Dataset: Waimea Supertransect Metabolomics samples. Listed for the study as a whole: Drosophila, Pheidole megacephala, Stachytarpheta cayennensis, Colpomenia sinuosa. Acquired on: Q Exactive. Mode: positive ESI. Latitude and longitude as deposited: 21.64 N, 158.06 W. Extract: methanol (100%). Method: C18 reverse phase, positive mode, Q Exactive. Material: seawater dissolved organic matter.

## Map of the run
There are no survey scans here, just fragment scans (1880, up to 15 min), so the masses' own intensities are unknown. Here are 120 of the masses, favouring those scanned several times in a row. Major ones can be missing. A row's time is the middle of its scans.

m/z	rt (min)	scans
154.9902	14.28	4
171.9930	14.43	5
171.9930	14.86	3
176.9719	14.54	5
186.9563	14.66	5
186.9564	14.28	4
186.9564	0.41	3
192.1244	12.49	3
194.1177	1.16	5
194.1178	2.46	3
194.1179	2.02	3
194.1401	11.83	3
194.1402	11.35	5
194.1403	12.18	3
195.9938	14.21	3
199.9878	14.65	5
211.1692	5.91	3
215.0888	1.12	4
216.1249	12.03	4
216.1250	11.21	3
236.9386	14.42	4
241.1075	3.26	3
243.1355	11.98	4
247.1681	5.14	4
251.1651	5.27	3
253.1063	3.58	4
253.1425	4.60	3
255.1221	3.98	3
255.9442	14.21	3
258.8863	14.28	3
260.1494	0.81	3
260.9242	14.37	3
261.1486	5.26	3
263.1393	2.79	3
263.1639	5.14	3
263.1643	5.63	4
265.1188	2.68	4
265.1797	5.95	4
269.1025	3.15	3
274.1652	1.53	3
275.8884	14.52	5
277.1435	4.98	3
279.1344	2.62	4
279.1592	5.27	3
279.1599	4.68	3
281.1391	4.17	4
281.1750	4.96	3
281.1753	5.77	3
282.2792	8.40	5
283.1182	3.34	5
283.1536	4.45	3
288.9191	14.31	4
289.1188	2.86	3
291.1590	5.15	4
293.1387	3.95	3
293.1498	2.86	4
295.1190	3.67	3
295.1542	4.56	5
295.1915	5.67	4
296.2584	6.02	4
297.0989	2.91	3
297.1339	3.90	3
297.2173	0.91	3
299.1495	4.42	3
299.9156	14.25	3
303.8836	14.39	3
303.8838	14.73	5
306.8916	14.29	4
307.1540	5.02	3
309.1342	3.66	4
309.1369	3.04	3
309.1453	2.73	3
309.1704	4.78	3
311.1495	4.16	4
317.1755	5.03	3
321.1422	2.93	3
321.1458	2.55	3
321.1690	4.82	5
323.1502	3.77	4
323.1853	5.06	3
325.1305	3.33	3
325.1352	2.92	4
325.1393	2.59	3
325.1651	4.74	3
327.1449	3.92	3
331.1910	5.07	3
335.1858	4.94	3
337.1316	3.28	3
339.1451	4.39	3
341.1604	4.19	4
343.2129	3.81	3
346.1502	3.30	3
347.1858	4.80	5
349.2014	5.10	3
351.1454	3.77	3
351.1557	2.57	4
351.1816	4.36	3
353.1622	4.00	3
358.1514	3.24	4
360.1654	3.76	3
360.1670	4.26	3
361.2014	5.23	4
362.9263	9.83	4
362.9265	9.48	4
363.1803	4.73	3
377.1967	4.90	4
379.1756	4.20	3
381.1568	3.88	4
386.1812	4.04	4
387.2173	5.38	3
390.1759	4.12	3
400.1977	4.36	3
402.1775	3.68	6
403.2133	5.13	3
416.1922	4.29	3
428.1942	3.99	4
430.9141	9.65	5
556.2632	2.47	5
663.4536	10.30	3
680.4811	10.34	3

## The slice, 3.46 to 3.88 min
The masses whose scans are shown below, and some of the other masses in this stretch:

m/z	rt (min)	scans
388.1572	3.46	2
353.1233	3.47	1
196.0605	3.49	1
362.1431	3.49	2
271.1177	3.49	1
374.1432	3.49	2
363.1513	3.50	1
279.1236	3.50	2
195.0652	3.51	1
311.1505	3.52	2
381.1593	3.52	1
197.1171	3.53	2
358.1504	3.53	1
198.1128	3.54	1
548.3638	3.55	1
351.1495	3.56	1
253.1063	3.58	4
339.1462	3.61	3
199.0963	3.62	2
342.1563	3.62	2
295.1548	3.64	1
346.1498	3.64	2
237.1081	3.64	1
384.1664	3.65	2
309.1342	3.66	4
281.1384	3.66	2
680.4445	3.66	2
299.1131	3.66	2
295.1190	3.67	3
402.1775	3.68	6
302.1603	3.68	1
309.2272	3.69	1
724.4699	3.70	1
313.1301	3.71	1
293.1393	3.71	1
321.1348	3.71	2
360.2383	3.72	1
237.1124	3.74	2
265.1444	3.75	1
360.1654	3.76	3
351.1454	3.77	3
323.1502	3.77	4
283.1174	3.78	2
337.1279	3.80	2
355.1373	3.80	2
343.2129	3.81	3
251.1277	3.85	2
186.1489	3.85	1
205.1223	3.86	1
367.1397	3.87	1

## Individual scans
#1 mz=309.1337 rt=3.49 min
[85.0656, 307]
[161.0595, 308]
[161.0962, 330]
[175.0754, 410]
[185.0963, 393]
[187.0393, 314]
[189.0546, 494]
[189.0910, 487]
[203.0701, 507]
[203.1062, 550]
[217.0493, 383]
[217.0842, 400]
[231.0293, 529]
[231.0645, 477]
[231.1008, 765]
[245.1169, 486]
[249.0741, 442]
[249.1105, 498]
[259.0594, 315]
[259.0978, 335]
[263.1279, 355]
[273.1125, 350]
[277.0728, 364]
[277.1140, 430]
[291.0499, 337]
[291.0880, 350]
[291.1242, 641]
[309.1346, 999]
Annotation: C16H21O6+; most likely C16H20O6 as [M+H]+. No structure assigned.
Peaks: 85.0656 C5H9O+; 161.0595 C10H9O2+; 161.0962 C11H13O+; 175.0754 C11H11O2+; 185.0963 C13H13O+; 189.0546 C11H9O3+; 189.0910 C12H13O2+; 203.0701 C12H11O3+; 203.1062 C13H15O2+; 245.1169 C15H17O3+ loss of CH2O2 + H2O; 259.0978 C15H15O4+; 263.1279 C15H19O4+ loss of CH2O2; 273.1125 C16H17O4+ loss of 2 H2O; 291.1242 C16H19O5+ loss of H2O; 309.1346 C16H21O6+ (precursor)

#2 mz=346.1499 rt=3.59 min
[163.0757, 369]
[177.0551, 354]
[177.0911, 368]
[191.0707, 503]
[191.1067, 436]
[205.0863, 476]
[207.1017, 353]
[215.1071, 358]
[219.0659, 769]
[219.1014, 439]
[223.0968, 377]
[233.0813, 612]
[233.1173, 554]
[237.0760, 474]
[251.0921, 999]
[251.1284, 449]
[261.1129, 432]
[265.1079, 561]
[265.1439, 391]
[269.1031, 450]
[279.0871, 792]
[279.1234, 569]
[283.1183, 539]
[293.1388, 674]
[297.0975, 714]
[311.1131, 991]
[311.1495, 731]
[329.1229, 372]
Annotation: C15H24NO8+; most likely C15H20O8 as [M+NH4]+. No structure assigned.
Peaks: 163.0757 C10H11O2+; 177.0551 C10H9O3+; 177.0911 C11H13O2+; 191.1067 C12H15O2+; 205.0863 C12H13O3+; 207.1017 C12H15O3+; 215.1071 C14H15O2+; 219.0659 C12H11O4+; 219.1014 C13H15O3+; 223.0968 C12H15O4+; 233.0813 C13H13O4+; 233.1173 C14H17O3+; 237.0760 C12H13O5+; 251.0921 C13H15O5+; 251.1284 C14H19O4+ loss of CH5NO4; 265.1079 C14H17O5+; 269.1031 C13H17O6+ loss of C2H7NO2; 279.0871 C14H15O6+; 283.1183 C14H19O6+ loss of CH5NO2; 297.0975 C14H17O7+; 311.1131 C15H19O7+ loss of H2O + NH3; 329.1229 C15H21O8+ loss of NH3

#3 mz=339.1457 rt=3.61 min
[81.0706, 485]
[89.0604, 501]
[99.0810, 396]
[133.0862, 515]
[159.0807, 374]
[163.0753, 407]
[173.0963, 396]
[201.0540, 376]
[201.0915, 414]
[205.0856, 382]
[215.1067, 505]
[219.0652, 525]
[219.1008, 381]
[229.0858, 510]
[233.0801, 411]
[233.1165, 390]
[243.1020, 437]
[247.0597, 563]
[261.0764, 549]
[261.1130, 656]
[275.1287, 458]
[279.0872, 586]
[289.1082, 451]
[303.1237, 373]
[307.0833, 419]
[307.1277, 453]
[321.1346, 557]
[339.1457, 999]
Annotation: Likely metal adduct ion.

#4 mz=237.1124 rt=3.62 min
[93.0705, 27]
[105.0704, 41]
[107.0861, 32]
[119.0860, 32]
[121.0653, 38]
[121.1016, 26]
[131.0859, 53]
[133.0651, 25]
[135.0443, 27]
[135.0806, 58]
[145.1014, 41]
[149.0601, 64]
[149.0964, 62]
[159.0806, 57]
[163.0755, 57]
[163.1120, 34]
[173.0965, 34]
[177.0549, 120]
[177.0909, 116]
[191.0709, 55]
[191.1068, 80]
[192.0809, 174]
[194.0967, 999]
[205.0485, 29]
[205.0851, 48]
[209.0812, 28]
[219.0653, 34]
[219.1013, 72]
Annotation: Composition C13H17O4+; not identified further. Much of the strong signal is not assigned to this ion.

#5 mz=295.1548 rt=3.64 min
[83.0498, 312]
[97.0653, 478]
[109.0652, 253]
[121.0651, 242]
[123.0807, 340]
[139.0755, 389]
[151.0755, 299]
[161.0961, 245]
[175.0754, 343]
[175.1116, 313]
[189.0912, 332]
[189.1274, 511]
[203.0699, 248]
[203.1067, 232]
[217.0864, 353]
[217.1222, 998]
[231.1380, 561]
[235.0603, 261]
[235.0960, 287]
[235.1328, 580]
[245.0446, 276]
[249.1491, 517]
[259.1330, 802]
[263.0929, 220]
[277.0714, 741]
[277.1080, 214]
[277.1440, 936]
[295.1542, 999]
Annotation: Composition C16H23O5+; not identified further.
Peaks: 83.0498 C5H7O+; 97.0653 C6H9O+; 109.0652 C7H9O+; 121.0651 C8H9O+; 123.0807 C8H11O+; 139.0755 C8H11O2+; 151.0755 C9H11O2+; 161.0961 C11H13O+; 175.0754 C11H11O2+; 175.1116 C12H15O+; 189.0912 C12H13O2+; 189.1274 C13H17O+; 203.1067 C13H15O2+ loss of C3H8O3; 217.0864 C13H13O3+; 217.1222 C14H17O2+ loss of C2H6O3; 231.1380 C15H19O2+ loss of CH2O2 + H2O; 235.0960 C13H15O4+ loss of C3H8O; 235.1328 C14H19O3+ loss of C2H4O2; 249.1491 C15H21O3+ loss of CH2O2; 259.1330 C16H19O3+ loss of 2 H2O; 277.1440 C16H21O4+ loss of H2O; 295.1542 C16H23O5+ (precursor)

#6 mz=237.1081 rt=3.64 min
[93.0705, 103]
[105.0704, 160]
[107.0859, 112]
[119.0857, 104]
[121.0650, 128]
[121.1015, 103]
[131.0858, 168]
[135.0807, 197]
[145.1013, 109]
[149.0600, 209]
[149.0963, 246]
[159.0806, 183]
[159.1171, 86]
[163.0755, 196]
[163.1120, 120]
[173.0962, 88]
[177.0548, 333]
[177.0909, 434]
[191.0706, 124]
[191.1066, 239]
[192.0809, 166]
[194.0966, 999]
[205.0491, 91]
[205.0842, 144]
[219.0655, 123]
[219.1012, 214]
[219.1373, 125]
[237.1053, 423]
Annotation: Best ion formula, uncertain: C11H18NaO4+. This spectrum alone may not be enough to confirm it.
Peaks: 93.0705 C7H9+; 105.0704 C8H9+; 107.0859 C8H11+; 119.0857 C9H11+; 121.0650 C8H9O+; 121.1015 C9H13+; 131.0858 C10H11+; 135.0807 C9H11O+; 145.1013 C11H13+; 149.0600 C9H9O2+; 149.0963 C10H13O+; 159.0806 C11H11O+; 163.0755 C10H11O2+; 163.1120 C11H15O+; 177.0909 C11H13O2+; 205.0842 C10H14NaO3+ loss of CH4O; 219.1012 C11H16NaO3+ loss of H2O

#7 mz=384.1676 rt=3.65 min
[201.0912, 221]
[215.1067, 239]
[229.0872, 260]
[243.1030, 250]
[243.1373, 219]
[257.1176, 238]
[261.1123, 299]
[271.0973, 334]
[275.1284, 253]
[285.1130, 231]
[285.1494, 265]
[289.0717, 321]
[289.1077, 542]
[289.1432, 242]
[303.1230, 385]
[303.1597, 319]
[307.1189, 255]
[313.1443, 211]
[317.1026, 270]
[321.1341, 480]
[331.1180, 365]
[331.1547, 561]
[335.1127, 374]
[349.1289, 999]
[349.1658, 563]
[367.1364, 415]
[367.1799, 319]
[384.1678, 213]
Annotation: C18H26NO8+; most likely C18H22O8 as [M+NH4]+. No structure assigned.
Peaks: 201.0912 C13H13O2+; 215.1067 C14H15O2+; 243.1030 C15H15O3+; 257.1176 C16H17O3+; 261.1123 C15H17O4+; 271.0973 C16H15O4+; 275.1284 C16H19O4+; 285.1130 C17H17O4+; 289.0717 C15H13O6+; 289.1077 C16H17O5+; 289.1432 C17H21O4+ loss of CH5NO4; 303.1230 C17H19O5+; 307.1189 C16H19O6+ loss of C2H7NO2; 317.1026 C17H17O6+; 321.1341 C17H21O6+ loss of CH5NO2; 331.1180 C18H19O6+ loss of 2 H2O + NH3; 335.1127 C17H19O7+; 349.1289 C18H21O7+ loss of H2O + NH3; 384.1678 C18H26NO8+ (precursor)

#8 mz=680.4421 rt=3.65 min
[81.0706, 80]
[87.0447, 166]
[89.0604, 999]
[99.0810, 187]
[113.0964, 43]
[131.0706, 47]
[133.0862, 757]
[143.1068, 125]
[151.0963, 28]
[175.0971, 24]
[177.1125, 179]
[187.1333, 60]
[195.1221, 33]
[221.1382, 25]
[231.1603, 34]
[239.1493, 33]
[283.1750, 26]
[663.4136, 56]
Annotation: [M+NH4]+ of C30H62O15; a weak lead is OCCOCCOCCOCCOCCOCCOCCCCOCCOCCOCCOCCOCCOCCOCCO or something close to it. Class: Organooxygen compounds.
Peaks: 81.0706 C6H9+; 87.0447 C4H7O2+; 89.0604 C4H9O2+; 99.0810 C6H11O+; 113.0964 C7H13O+; 131.0706 C6H11O3+; 133.0862 C6H13O3+; 143.1068 C8H15O2+; 177.1125 C8H17O4+; 187.1333 C10H19O3+

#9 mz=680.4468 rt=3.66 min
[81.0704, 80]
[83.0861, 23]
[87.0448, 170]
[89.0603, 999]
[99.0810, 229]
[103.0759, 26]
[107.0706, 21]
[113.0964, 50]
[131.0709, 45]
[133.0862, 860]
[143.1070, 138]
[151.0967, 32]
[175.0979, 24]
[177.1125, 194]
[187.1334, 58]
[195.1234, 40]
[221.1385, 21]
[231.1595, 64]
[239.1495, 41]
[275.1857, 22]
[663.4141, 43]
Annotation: C30H66NO15+; most likely C30H62O15 as [M+NH4]+. No structure assigned.
Peaks: 81.0704 C6H9+; 87.0448 C4H7O2+; 89.0603 C4H9O2+; 99.0810 C6H11O+; 113.0964 C7H13O+; 131.0709 C6H11O3+; 133.0862 C6H13O3+; 143.1070 C8H15O2+; 177.1125 C8H17O4+; 187.1334 C10H19O3+; 231.1595 C12H23O4+; 239.1495 C10H23O6+
Chance of each structure for C30H62O15 [M+NH4]+: CCC(COCCOCCOCCOCCO)(COCCOCCOCCOCCO)COCCOCCOCCOCCO (in silico), p=0.10; OCCOCCOCCOCCOCCOCCOCCCCOCCOCCOCCOCCOCCOCCOCCO, p=0.04; not listed, p=0.86

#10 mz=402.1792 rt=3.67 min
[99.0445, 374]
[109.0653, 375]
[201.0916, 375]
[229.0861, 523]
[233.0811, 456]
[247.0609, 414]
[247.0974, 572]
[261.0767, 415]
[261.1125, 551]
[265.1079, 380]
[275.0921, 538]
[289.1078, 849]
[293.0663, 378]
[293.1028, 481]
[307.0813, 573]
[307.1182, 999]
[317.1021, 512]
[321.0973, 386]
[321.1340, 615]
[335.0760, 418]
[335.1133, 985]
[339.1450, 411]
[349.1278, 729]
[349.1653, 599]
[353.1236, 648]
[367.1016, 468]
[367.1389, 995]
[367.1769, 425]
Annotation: C18H28NO9+; most likely C18H24O9 as [M+NH4]+. No structure assigned.
Peaks: 99.0445 C5H7O2+; 109.0653 C7H9O+; 201.0916 C13H13O2+; 261.1125 C15H17O4+; 265.1079 C14H17O5+; 275.0921 C15H15O5+; 289.1078 C16H17O5+; 293.1028 C15H17O6+; 307.0813 C15H15O7+; 307.1182 C16H19O6+; 317.1021 C17H17O6+; 321.0973 C16H17O7+; 321.1340 C17H21O6+; 335.1133 C17H19O7+; 339.1450 C17H23O7+ loss of CH5NO2; 349.1278 C18H21O7+ loss of 2 H2O + NH3; 353.1236 C17H21O8+; 367.1389 C18H23O8+ loss of H2O + NH3

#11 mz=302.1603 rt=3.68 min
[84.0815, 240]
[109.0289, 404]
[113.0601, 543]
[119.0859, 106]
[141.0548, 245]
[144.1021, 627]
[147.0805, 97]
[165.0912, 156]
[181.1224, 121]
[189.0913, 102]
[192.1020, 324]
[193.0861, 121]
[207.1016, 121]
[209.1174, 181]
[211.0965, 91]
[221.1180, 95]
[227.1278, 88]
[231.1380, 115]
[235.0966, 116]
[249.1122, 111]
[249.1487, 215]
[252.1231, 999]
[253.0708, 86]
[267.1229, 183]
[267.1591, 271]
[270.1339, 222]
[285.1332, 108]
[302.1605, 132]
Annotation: Best ion formula, uncertain: C14H24NO6+. This scan alone may not settle the call.
Peaks: 109.0289 C6H5O2+; 113.0601 C6H9O2+; 119.0859 C9H11+; 141.0548 C7H9O3+; 147.0805 C10H11O+; 165.0912 C10H13O2+; 181.1224 C11H17O2+; 189.0913 C12H13O2+; 192.1020 C11H14NO2+; 193.0861 C11H13O3+; 207.1016 C12H15O3+; 209.1174 C12H17O3+ loss of C2H7NO3; 211.0965 C11H15O4+ loss of C3H9NO2; 221.1180 C13H17O3+; 227.1278 C12H19O4+ loss of C2H5NO2; 235.0966 C13H15O4+; 249.1122 C14H17O4+ loss of 2 H2O + NH3; 252.1231 C13H18NO4+; 267.1229 C14H19O5+ loss of H2O + NH3; 270.1339 C13H20NO5+ loss of CH4O; 285.1332 C14H21O6+ loss of NH3; 302.1605 C14H24NO6+ (precursor)

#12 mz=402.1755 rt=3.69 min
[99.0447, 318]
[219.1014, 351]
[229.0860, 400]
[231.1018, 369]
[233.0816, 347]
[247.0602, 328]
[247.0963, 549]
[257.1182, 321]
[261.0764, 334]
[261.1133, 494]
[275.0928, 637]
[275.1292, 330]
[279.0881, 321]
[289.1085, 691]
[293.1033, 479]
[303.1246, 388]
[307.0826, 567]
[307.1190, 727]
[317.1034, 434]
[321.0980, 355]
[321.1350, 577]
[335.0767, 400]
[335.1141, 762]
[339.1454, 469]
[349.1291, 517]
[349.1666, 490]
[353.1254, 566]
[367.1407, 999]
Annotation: C18H28NO9+; most likely C18H24O9 as [M+NH4]+. No structure assigned.
Peaks: 99.0447 C5H7O2+; 219.1014 C13H15O3+; 257.1182 C16H17O3+; 261.1133 C15H17O4+; 275.0928 C15H15O5+; 275.1292 C16H19O4+; 289.1085 C16H17O5+; 293.1033 C15H17O6+; 303.1246 C17H19O5+; 307.0826 C15H15O7+; 307.1190 C16H19O6+; 317.1034 C17H17O6+; 321.0980 C16H17O7+; 321.1350 C17H21O6+; 335.1141 C17H19O7+; 339.1454 C17H23O7+ loss of CH5NO2; 349.1291 C18H21O7+ loss of 2 H2O + NH3; 353.1254 C17H21O8+; 367.1407 C18H23O8+ loss of H2O + NH3

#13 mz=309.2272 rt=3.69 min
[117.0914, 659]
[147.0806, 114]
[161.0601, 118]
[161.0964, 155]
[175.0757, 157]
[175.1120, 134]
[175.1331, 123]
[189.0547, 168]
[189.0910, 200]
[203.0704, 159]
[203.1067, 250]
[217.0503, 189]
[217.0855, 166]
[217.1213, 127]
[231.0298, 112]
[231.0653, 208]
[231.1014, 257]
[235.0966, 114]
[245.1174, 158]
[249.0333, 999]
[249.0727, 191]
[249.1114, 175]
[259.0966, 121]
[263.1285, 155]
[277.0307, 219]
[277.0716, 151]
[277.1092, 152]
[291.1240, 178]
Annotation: Composition C15H33O6+; not identified further. This scan alone may not settle the call. Much of the strong signal is not assigned to this ion.

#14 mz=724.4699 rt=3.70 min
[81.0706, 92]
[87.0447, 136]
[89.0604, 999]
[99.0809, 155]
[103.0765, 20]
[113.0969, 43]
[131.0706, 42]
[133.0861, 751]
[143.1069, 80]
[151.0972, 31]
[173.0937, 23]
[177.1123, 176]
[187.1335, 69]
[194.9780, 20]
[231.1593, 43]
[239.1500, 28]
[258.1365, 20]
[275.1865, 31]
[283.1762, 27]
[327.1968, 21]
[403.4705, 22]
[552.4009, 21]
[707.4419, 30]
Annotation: C32H70NO16+; most likely C32H66O16 as [M+NH4]+. No structure assigned. Class: Organooxygen compounds.
Peaks: 81.0706 C6H9+; 87.0447 C4H7O2+; 89.0604 C4H9O2+; 99.0809 C6H11O+; 113.0969 C7H13O+; 131.0706 C6H11O3+; 133.0861 C6H13O3+; 143.1069 C8H15O2+; 177.1123 C8H17O4+; 187.1335 C10H19O3+; 231.1593 C12H23O4+

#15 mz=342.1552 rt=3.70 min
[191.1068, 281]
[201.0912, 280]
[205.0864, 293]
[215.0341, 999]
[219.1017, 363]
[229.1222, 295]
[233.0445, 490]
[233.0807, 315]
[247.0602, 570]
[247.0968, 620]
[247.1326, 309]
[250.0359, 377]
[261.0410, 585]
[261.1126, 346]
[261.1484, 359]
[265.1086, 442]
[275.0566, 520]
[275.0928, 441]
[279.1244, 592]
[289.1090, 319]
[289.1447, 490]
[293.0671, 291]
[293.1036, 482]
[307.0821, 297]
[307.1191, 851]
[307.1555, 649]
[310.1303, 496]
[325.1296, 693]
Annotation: Composition C16H24NO7+; not identified further.
Peaks: 191.1068 C12H15O2+; 201.0912 C13H13O2+; 205.0864 C12H13O3+; 219.1017 C13H15O3+; 229.1222 C15H17O2+; 233.0807 C13H13O4+; 247.0602 C13H11O5+; 247.0968 C14H15O4+; 247.1326 C15H19O3+ loss of CH5NO4; 261.1126 C15H17O4+; 265.1086 C14H17O5+ loss of C2H7NO2; 275.0928 C15H15O5+; 279.1244 C15H19O5+ loss of CH5NO2; 289.1090 C16H17O5+ loss of 2 H2O + NH3; 293.1036 C15H17O6+; 307.1191 C16H19O6+ loss of H2O + NH3; 310.1303 C15H20NO6+ loss of CH4O; 325.1296 C16H21O7+ loss of NH3

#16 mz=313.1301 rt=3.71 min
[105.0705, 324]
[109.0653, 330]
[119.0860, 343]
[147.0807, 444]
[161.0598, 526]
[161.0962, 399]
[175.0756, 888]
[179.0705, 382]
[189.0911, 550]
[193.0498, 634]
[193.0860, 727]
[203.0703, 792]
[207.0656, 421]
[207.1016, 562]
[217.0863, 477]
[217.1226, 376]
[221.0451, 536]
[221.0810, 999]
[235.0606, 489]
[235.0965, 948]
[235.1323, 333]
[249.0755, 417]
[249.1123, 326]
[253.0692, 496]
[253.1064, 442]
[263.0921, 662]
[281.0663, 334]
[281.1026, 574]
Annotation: C15H21O7+; most likely C15H20O7 as [M+H]+. No structure assigned.
Peaks: 105.0705 C8H9+; 109.0653 C7H9O+; 119.0860 C9H11+; 147.0807 C10H11O+; 161.0598 C10H9O2+; 161.0962 C11H13O+; 175.0756 C11H11O2+; 179.0705 C10H11O3+; 189.0911 C12H13O2+; 193.0498 C10H9O4+; 193.0860 C11H13O3+; 203.0703 C12H11O3+; 207.0656 C11H11O4+; 207.1016 C12H15O3+; 217.0863 C13H13O3+; 217.1226 C14H17O2+ loss of CH4O5; 221.0810 C12H13O4+ loss of C3H8O3; 235.0606 C12H11O5+; 235.0965 C13H15O4+ loss of C2H6O3; 249.0755 C13H13O5+; 249.1123 C14H17O4+ loss of CH2O2 + H2O; 263.0921 C14H15O5+; 281.1026 C14H17O6+ loss of CH4O

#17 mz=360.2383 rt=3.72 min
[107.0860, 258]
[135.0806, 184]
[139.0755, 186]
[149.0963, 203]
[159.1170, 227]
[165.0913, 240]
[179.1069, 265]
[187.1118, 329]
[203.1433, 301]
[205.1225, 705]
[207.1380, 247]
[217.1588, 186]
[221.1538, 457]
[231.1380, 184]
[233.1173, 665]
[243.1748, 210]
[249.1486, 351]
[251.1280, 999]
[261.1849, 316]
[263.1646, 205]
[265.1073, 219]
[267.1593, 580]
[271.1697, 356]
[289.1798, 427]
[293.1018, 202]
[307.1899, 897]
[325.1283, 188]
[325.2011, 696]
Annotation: C18H34NO6+; most likely C18H30O6 as [M+NH4]+. No structure assigned.
Peaks: 107.0860 C8H11+; 135.0806 C9H11O+; 139.0755 C8H11O2+; 149.0963 C10H13O+; 159.1170 C12H15+; 165.0913 C10H13O2+; 179.1069 C11H15O2+; 187.1118 C13H15O+; 217.1588 C15H21O+; 231.1380 C15H19O2+; 243.1748 C17H23O+; 249.1486 C15H21O3+; 261.1849 C17H25O2+; 263.1646 C16H23O3+; 267.1593 C15H23O4+; 271.1697 C18H23O2+; 289.1798 C18H25O3+; 307.1899 C18H27O4+ loss of 2 H2O + NH3; 325.2011 C18H29O5+ loss of H2O + NH3

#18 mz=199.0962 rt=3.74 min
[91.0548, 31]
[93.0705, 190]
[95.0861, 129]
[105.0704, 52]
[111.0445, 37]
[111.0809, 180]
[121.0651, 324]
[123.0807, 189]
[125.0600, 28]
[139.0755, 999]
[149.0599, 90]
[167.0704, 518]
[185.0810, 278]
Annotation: C10H15O4+; most likely C10H14O4 as [M+H]+. No structure assigned.
Peaks: 93.0705 C7H9+; 95.0861 C7H11+; 105.0704 C8H9+ loss of C2H6O4; 111.0809 C7H11O+ loss of C3H4O3; 121.0651 C8H9O+ loss of C2H6O3; 123.0807 C8H11O+ loss of C2H4O3; 139.0755 C8H11O2+ loss of C2H4O2; 149.0599 C9H9O2+; 167.0704 C9H11O3+ loss of CH4O; 185.0810 C9H13O4+ loss of CH2

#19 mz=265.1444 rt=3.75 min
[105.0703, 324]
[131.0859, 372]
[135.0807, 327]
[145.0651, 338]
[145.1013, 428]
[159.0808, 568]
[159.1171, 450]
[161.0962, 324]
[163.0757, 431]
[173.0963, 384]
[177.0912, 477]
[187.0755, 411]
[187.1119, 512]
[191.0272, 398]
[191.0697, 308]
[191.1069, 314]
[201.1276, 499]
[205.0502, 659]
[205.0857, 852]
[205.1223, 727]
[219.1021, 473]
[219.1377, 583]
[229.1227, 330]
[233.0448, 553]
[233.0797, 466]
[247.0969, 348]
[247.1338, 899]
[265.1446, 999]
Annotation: Composition C15H21O4+; not identified further.
Peaks: 105.0703 C8H9+; 131.0859 C10H11+; 135.0807 C9H11O+; 145.0651 C10H9O+; 145.1013 C11H13+; 159.0808 C11H11O+; 159.1171 C12H15+; 161.0962 C11H13O+; 163.0757 C10H11O2+; 173.0963 C12H13O+ loss of C3H8O3; 177.0912 C11H13O2+ loss of C4H8O2; 187.0755 C12H11O2+; 187.1119 C13H15O+ loss of C2H6O3; 191.1069 C12H15O2+ loss of C3H6O2; 201.1276 C14H17O+ loss of CH2O2 + H2O; 205.0857 C12H13O3+ loss of C3H8O; 205.1223 C13H17O2+ loss of C2H4O2; 219.1021 C13H15O3+ loss of C2H6O; 219.1377 C14H19O2+ loss of CH2O2; 229.1227 C15H17O2+ loss of 2 H2O; 247.1338 C15H19O3+ loss of H2O; 265.1446 C15H21O4+ (precursor)

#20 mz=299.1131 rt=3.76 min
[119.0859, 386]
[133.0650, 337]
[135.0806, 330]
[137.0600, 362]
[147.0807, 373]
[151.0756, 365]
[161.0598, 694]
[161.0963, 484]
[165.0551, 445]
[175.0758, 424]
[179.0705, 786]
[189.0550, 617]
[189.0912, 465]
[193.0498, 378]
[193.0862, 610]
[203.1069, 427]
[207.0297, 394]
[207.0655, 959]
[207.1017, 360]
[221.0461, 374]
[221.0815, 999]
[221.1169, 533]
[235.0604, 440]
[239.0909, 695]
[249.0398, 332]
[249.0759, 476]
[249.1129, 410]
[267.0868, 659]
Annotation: C14H19O7+; most likely C14H18O7 as [M+H]+. No structure assigned.
Peaks: 119.0859 C9H11+; 133.0650 C9H9O+; 135.0806 C9H11O+; 137.0600 C8H9O2+; 147.0807 C10H11O+; 151.0756 C9H11O2+; 161.0598 C10H9O2+; 161.0963 C11H13O+; 165.0551 C9H9O3+; 175.0758 C11H11O2+; 179.0705 C10H11O3+; 189.0550 C11H9O3+; 189.0912 C12H13O2+; 193.0498 C10H9O4+; 193.0862 C11H13O3+; 203.1069 C13H15O2+ loss of CH4O5; 207.0655 C11H11O4+ loss of C3H8O3; 207.1017 C12H15O3+ loss of C2H4O4; 221.0461 C11H9O5+; 221.0815 C12H13O4+ loss of C2H6O3; 221.1169 C13H17O3+ loss of CH2O4; 235.0604 C12H11O5+; 239.0909 C12H15O5+ loss of C2H4O2; 249.0759 C13H13O5+; 267.0868 C13H15O6+ loss of CH4O

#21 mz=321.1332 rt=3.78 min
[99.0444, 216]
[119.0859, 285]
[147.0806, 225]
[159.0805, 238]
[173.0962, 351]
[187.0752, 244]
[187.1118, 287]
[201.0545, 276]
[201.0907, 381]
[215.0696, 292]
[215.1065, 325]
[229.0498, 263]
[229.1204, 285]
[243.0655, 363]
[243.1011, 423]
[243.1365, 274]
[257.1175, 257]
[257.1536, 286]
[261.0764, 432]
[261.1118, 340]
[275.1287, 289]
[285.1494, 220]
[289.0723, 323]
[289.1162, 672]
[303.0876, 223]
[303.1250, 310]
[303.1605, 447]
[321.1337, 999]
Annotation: C17H21O6+; most likely C17H20O6 as [M+H]+. No structure assigned.
Peaks: 99.0444 C5H7O2+; 119.0859 C9H11+; 147.0806 C10H11O+; 159.0805 C11H11O+; 173.0962 C12H13O+; 187.0752 C12H11O2+; 187.1118 C13H15O+; 201.0545 C12H9O3+; 201.0907 C13H13O2+; 215.1065 C14H15O2+; 243.0655 C14H11O4+; 243.1011 C15H15O3+ loss of C2H6O3; 257.1175 C16H17O3+ loss of CH2O2 + H2O; 261.0764 C14H13O5+ loss of C3H8O; 261.1118 C15H17O4+ loss of C2H4O2; 275.1287 C16H19O4+ loss of CH2O2; 303.1250 C17H19O5+ loss of H2O; 321.1337 C17H21O6+ (precursor)
Chance of each structure for C17H20O6 [M+H]+: PR toxin, CC(=O)OC1C2OC2C2=CC(=O)C3(CC2(C)C1C)OC3(C)C=O, p=0.10; CC(=O)OC1CC(C)=C2C(=O)C=C(C)C2(O)C2OC(=O)C(C)C12, p=0.05; not listed, p=0.85

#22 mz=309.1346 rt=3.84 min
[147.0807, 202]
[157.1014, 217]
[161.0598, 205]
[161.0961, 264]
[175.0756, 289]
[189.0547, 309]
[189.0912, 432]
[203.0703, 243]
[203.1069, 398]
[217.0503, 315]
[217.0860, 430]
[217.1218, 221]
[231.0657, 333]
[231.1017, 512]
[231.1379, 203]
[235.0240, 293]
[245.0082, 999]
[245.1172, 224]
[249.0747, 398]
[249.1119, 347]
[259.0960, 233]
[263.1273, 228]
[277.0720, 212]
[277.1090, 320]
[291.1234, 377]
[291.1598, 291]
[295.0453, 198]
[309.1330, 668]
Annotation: C16H21O6+; most likely C16H20O6 as [M+H]+. No structure assigned.
Peaks: 147.0807 C10H11O+; 157.1014 C12H13+; 161.0598 C10H9O2+; 161.0961 C11H13O+; 175.0756 C11H11O2+; 189.0547 C11H9O3+; 189.0912 C12H13O2+; 203.0703 C12H11O3+; 203.1069 C13H15O2+; 217.0860 C13H13O3+ loss of C3H8O3; 231.0657 C13H11O4+; 231.1017 C14H15O3+ loss of C2H6O3; 231.1379 C15H19O2+ loss of CH2O4; 245.1172 C15H17O3+ loss of CH2O2 + H2O; 249.1119 C14H17O4+ loss of C2H4O2; 259.0960 C15H15O4+; 263.1273 C15H19O4+ loss of CH2O2; 277.1090 C15H17O5+ loss of CH4O; 291.1234 C16H19O5+ loss of H2O; 309.1330 C16H21O6+ (precursor)

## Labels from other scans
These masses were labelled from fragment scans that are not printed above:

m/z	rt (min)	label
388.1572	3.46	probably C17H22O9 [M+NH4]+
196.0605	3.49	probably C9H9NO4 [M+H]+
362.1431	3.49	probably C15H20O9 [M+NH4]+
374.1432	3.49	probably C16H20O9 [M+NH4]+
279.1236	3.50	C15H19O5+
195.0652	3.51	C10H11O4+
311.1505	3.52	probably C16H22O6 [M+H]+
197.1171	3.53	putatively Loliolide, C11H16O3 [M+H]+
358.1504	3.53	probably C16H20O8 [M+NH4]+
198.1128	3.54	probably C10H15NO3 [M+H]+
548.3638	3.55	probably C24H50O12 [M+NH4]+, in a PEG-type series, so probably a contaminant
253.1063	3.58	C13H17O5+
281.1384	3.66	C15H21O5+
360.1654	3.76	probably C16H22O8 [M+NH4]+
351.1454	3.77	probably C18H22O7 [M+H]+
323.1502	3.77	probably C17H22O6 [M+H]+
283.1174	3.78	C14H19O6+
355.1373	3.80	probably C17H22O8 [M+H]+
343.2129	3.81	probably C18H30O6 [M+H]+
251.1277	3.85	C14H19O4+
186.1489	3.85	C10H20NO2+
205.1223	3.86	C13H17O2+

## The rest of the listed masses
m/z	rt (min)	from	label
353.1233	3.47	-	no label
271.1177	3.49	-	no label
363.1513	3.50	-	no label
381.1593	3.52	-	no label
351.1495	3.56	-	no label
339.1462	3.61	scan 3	probably a metal adduct ion
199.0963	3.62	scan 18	probably C10H14O4 [M+H]+
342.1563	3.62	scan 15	C16H24NO7+
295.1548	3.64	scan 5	C16H23O5+
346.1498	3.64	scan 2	probably C15H20O8 [M+NH4]+
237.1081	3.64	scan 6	tentatively C11H18NaO4+
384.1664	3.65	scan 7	probably C18H22O8 [M+NH4]+
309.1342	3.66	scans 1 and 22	probably C16H20O6 [M+H]+
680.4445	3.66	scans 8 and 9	tentatively OCCOCCOCCOCCOCCOCCOCCCCOCCOCCOCCOCCOCCOCCOCCO or an isomer, C30H62O15 [M+NH4]+, usually a lab contaminant
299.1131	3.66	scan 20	probably C14H18O7 [M+H]+
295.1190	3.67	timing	probably [M+H-H2O]+ of the molecule that gives 313.1301 (C15H20O7)
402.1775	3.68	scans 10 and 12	probably C18H24O9 [M+NH4]+
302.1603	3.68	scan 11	tentatively C14H24NO6+
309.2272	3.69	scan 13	probably C15H33O6+ (the spectrum may be mixed)
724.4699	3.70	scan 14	probably C32H66O16 [M+NH4]+, in a PEG-type series, so probably a contaminant
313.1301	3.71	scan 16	probably C15H20O7 [M+H]+
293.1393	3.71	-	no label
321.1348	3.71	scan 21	probably C17H20O6 [M+H]+
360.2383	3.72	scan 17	probably C18H30O6 [M+NH4]+
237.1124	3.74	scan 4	probably C13H17O4+ (the spectrum may be mixed)
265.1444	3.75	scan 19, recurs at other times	C15H21O4+ (perhaps background, or a peak's tail)
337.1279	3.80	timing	probably [M+H-H2O]+ of the molecule that gives 355.1373 (C17H22O8)
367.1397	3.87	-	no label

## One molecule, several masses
- At 3.71 min, 2 masses probably come from one molecule, C15H20O7: 313.1301 [M+H]+ and 295.1190 [M+H-H2O]+.
- At 3.80 min, 2 masses probably come from one molecule, C17H22O8: 355.1373 [M+H]+ and 337.1279 [M+H-H2O]+.